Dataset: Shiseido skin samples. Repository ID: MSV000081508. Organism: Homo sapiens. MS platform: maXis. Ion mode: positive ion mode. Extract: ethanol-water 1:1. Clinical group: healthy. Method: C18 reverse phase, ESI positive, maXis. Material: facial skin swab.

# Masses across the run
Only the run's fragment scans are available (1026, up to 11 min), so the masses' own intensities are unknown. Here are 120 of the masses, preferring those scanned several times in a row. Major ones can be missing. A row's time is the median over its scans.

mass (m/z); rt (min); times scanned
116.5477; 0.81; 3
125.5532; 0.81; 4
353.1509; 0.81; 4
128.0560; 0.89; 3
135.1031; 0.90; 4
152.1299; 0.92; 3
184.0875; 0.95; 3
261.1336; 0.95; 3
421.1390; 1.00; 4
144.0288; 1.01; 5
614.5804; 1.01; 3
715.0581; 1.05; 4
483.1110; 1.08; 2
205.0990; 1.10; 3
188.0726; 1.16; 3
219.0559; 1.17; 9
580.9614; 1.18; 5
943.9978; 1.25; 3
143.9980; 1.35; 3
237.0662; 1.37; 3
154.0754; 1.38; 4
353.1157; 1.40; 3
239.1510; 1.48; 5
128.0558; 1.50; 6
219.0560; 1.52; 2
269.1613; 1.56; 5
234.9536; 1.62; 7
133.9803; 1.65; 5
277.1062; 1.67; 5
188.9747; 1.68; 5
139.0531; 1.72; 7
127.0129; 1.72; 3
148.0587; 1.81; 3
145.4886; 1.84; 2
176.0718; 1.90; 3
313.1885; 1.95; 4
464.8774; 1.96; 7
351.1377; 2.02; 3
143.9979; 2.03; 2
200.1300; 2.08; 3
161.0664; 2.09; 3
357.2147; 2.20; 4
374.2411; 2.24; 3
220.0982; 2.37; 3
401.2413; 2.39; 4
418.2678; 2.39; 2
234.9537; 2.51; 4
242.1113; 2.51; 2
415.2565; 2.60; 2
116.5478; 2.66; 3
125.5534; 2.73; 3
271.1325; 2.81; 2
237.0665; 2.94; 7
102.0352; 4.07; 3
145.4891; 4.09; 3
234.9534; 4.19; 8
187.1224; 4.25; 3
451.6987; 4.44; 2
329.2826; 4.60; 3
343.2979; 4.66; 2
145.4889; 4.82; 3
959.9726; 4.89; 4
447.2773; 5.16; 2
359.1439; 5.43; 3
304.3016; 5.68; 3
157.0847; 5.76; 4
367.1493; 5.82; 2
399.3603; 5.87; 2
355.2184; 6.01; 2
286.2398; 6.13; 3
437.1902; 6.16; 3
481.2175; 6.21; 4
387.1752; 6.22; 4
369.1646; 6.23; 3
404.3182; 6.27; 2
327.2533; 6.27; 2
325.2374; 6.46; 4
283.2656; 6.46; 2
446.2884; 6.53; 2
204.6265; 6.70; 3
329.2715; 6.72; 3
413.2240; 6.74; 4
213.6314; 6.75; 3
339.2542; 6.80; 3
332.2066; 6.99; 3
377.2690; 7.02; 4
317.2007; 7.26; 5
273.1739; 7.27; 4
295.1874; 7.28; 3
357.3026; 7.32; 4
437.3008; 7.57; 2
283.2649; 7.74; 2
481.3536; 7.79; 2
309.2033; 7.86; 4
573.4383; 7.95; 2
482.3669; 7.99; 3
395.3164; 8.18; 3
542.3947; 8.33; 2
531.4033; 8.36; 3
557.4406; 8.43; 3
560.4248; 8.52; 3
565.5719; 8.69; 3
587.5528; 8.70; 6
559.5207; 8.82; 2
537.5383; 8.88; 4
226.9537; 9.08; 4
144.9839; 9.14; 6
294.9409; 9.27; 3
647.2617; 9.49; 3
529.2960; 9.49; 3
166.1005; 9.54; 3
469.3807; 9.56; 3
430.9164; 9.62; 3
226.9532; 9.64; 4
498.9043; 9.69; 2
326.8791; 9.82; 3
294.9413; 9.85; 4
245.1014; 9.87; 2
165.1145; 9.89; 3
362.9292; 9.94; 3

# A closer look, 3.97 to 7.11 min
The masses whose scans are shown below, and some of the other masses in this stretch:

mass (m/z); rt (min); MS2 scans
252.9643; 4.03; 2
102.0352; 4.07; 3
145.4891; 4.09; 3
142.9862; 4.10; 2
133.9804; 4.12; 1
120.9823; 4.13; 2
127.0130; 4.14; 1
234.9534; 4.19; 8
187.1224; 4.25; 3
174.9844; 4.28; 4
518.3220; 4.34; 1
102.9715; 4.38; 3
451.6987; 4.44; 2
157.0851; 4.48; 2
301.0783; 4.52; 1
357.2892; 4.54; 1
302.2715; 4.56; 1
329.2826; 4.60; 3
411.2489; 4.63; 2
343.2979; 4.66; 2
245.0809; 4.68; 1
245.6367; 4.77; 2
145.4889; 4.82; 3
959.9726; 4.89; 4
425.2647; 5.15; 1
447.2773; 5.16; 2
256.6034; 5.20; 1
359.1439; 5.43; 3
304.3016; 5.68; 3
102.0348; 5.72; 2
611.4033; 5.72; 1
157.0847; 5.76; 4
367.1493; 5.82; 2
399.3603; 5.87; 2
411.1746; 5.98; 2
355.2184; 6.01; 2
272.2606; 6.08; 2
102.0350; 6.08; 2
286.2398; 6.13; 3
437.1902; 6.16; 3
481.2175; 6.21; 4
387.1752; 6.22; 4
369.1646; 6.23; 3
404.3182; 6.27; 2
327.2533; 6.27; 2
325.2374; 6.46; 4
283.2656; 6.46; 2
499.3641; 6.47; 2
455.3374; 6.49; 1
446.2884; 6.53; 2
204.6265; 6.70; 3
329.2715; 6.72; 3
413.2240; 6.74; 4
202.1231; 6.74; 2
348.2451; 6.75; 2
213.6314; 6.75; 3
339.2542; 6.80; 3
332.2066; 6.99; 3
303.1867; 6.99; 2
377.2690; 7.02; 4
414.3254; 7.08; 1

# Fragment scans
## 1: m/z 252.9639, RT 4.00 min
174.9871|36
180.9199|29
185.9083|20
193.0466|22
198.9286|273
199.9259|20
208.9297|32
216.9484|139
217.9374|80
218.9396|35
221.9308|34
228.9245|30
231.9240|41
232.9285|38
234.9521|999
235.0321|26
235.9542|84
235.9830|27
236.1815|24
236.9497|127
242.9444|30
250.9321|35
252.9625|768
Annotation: Likely inorganic or metal-containing ion. Confidence 0.80.

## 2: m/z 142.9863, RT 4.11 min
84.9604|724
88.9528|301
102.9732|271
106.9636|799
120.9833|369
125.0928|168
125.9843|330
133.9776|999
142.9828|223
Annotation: Likely inorganic or metal-containing ion. Confidence 0.80.

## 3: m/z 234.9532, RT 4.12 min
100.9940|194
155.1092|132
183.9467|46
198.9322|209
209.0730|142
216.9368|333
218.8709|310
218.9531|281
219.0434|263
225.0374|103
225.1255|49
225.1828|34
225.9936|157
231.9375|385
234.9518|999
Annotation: Likely inorganic or metal-containing ion. A better scan would help confirm this. Confidence 0.77.

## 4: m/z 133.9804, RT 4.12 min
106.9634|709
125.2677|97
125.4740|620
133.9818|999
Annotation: Likely inorganic or metal-containing ion. A better scan would help confirm this. Confidence 0.77.

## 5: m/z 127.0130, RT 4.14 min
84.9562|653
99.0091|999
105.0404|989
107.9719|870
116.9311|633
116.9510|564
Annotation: Likely inorganic or metal-containing ion. A better scan would help confirm this. Confidence 0.54.

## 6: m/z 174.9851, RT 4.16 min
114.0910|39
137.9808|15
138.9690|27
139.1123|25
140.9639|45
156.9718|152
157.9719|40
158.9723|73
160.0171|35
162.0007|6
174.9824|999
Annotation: Likely inorganic or metal-containing ion. A better scan would help confirm this. Confidence 0.72.

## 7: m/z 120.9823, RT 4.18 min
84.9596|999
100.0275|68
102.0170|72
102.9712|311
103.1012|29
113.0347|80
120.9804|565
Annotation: Likely inorganic or metal-containing ion. Confidence 0.80.

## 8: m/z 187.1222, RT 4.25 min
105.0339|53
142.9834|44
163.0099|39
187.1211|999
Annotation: Ion formula probably C10H16N2Na+. Another ion of the same compound would help confirm this.

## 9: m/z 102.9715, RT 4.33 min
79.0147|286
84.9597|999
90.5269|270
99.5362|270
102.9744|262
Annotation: Likely inorganic or metal-containing ion. A better scan would help confirm this. Confidence 0.78.

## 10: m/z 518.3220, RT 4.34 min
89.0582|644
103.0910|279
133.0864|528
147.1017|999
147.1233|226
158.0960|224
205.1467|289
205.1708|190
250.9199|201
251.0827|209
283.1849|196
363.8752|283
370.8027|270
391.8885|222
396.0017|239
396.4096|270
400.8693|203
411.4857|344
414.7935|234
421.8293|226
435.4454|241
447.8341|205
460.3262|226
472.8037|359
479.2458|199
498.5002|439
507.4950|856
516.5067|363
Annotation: Ion formula probably C22H48NO12+. This spectrum alone may not be enough to confirm it. Much of the strong signal is not assigned to this ion.

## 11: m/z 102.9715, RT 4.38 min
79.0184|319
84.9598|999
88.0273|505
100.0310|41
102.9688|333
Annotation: Likely inorganic or metal-containing ion. A better scan would help confirm this. Confidence 0.78.

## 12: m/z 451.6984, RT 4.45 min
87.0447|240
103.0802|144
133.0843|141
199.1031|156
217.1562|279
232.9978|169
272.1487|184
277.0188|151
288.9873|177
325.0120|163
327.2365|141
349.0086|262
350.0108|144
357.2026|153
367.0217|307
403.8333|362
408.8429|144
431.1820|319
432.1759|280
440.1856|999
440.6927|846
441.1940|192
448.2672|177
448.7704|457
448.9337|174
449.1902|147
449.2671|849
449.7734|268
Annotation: Low-mass fragments fit 87.0447 C4H7O2+.

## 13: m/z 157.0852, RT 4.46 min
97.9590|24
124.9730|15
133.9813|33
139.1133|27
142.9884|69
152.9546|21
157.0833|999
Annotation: Likely inorganic or metal-containing ion. Confidence 0.80.

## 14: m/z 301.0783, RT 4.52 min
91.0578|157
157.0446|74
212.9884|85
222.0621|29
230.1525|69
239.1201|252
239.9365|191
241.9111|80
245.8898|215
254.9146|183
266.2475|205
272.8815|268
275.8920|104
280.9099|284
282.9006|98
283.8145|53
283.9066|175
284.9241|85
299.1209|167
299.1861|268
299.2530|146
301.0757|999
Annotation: Ion formula probably C18H15NaOP+. Another ion of the same compound would help confirm this. Much of the strong signal is not assigned to this ion.

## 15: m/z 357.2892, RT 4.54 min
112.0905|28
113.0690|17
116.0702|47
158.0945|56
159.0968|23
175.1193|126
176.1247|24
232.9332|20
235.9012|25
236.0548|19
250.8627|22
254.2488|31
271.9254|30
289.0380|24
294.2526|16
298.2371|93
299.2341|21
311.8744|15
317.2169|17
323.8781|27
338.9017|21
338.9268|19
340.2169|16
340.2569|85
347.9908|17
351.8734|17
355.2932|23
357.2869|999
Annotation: Tentatively Arg-C12:0, CCCCCCCCCCCC(=O)NC(CCCNC(=N)N)C(=O)O or a related isomer (C18H36N4O3, [M+H]+). Confidence 0.58. Likely class: Carboxylic acids and derivatives.
Chance of each structure for C18H36N4O3 [M+H]+:
- Arg-C12:0, CCCCCCCCCCCC(=O)NC(CCCNC(=N)N)C(=O)O (0.45)
- not listed (0.55)
Peaks:
- 116.0702 C5H10NO2+
- 175.1193 C6H15N4O2+
- 254.2488 C16H32NO+
- 294.2526 C17H32N3O+ (CH5NO2 lost)
- 298.2371 C17H32NO3+ (CH5N3 lost)
- 299.2341 C16H31N2O3+ (C2H6N2 lost)
- 340.2569 C18H34N3O3+ (NH3 lost)
- 357.2869 precursor

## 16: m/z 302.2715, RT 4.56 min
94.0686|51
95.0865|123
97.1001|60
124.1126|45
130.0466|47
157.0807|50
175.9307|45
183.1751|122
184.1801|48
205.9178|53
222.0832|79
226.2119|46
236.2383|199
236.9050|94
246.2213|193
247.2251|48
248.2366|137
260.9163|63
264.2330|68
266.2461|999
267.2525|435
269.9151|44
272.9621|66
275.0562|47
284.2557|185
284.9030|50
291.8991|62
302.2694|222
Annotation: A weak lead: SPB 17:1;O3, C17H35NO3, [M+H]+. Confidence 0.63.
Peaks:
- 95.0865 C7H11+
- 97.1001 C7H13+
- 124.1126 C8H14N+
- 183.1751 C12H23O+
- 236.2383 C16H30N+
- 248.2366 C17H30N+ (3 H2O lost)
- 266.2461 C17H32NO+ (2 H2O lost)
- 284.2557 C17H34NO2+ (H2O lost)
- 302.2694 precursor

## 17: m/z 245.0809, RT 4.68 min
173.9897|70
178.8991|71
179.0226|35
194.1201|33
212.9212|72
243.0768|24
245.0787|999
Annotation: Ion formula C12H14NaO4+; adduct and structure open. Another ion of the same compound would help confirm this.

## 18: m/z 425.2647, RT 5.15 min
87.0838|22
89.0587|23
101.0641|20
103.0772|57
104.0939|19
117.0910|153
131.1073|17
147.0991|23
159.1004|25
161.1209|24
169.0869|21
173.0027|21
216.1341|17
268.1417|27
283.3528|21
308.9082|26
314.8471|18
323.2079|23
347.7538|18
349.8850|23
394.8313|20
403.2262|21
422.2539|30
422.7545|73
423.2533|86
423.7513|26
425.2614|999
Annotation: Low-mass fragments fit 103.0772 C5H11O2+, 89.0587 C4H9O2+.

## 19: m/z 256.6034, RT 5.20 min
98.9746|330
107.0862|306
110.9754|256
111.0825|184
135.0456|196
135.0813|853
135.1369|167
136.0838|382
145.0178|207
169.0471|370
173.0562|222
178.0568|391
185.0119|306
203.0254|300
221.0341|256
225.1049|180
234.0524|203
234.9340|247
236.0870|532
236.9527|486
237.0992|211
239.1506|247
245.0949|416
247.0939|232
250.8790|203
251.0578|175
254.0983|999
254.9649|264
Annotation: Unknown.

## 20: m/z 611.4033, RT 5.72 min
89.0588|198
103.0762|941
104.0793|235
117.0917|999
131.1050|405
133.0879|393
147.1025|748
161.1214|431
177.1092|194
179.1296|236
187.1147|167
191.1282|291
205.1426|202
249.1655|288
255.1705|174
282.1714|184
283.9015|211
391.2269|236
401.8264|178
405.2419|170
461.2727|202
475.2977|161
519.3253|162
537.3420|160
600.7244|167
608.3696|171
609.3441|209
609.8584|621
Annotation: Low-mass fragments fit 89.0588 C4H9O2+.

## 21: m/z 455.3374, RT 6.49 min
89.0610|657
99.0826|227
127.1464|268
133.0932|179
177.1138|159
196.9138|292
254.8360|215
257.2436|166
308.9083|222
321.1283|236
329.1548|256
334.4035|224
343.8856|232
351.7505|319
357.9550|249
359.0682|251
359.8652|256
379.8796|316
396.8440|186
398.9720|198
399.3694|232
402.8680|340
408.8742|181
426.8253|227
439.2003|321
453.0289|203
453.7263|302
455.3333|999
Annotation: Low-mass fragments fit 127.1464 C9H19+, 89.0610 C4H9O2+.

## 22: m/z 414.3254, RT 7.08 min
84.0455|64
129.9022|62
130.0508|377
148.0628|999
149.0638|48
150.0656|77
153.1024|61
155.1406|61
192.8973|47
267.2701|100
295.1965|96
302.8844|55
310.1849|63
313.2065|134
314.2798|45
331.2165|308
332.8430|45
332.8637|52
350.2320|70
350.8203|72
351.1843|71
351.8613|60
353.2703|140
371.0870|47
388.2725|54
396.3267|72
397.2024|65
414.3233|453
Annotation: Ion formula probably C23H44NO5+. Much of the strong signal is not assigned to this ion.

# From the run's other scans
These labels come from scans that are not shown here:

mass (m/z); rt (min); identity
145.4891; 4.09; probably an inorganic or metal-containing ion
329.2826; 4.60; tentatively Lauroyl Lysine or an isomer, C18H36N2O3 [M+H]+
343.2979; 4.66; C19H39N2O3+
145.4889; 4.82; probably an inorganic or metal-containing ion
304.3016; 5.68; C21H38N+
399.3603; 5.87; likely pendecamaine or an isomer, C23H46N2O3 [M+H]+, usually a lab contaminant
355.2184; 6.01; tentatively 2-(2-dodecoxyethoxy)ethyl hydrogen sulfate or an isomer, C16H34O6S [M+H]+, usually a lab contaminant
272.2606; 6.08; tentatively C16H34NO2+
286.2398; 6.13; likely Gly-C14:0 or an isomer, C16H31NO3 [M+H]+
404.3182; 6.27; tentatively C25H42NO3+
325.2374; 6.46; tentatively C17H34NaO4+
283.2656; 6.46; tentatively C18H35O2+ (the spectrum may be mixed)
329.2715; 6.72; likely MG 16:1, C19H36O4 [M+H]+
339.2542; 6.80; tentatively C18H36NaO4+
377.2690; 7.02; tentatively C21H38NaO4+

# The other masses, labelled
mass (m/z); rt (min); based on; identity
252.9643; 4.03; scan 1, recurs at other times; probably an inorganic or metal-containing ion (perhaps background, or a peak's tail)
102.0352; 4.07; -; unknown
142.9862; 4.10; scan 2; probably an inorganic or metal-containing ion
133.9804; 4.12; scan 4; probably an inorganic or metal-containing ion
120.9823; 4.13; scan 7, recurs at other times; probably an inorganic or metal-containing ion (perhaps background, or a peak's tail)
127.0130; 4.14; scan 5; probably an inorganic or metal-containing ion
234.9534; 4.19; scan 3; probably an inorganic or metal-containing ion
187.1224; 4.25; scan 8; tentatively C10H16N2Na+
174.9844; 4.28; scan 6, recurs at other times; probably an inorganic or metal-containing ion (perhaps background, or a peak's tail)
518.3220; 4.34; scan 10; tentatively C22H48NO12+ (the spectrum may be mixed)
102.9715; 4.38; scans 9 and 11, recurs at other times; probably an inorganic or metal-containing ion (perhaps background, or a peak's tail)
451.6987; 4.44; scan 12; unknown
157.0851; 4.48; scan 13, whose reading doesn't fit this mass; unknown
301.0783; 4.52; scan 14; tentatively C18H15NaOP+ (the spectrum may be mixed)
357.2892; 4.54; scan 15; tentatively Arg-C12:0 or an isomer, C18H36N4O3 [M+H]+
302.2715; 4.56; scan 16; tentatively SPB 17:1;O3, C17H35NO3 [M+H]+
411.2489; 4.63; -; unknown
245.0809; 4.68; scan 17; probably C12H14NaO4+
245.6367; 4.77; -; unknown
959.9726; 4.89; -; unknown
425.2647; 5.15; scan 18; unknown
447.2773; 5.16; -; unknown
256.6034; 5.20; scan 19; unknown
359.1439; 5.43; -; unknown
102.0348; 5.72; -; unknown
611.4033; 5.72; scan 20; unknown
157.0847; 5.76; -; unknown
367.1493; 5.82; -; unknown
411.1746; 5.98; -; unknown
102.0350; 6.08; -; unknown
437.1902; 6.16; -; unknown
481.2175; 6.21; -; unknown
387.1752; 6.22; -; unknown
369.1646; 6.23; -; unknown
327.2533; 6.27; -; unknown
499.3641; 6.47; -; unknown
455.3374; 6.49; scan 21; unknown
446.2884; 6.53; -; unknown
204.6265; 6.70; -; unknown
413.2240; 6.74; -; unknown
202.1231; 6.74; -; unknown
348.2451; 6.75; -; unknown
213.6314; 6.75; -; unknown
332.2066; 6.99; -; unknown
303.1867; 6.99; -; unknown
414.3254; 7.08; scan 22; tentatively C23H44NO5+ (the spectrum may be mixed)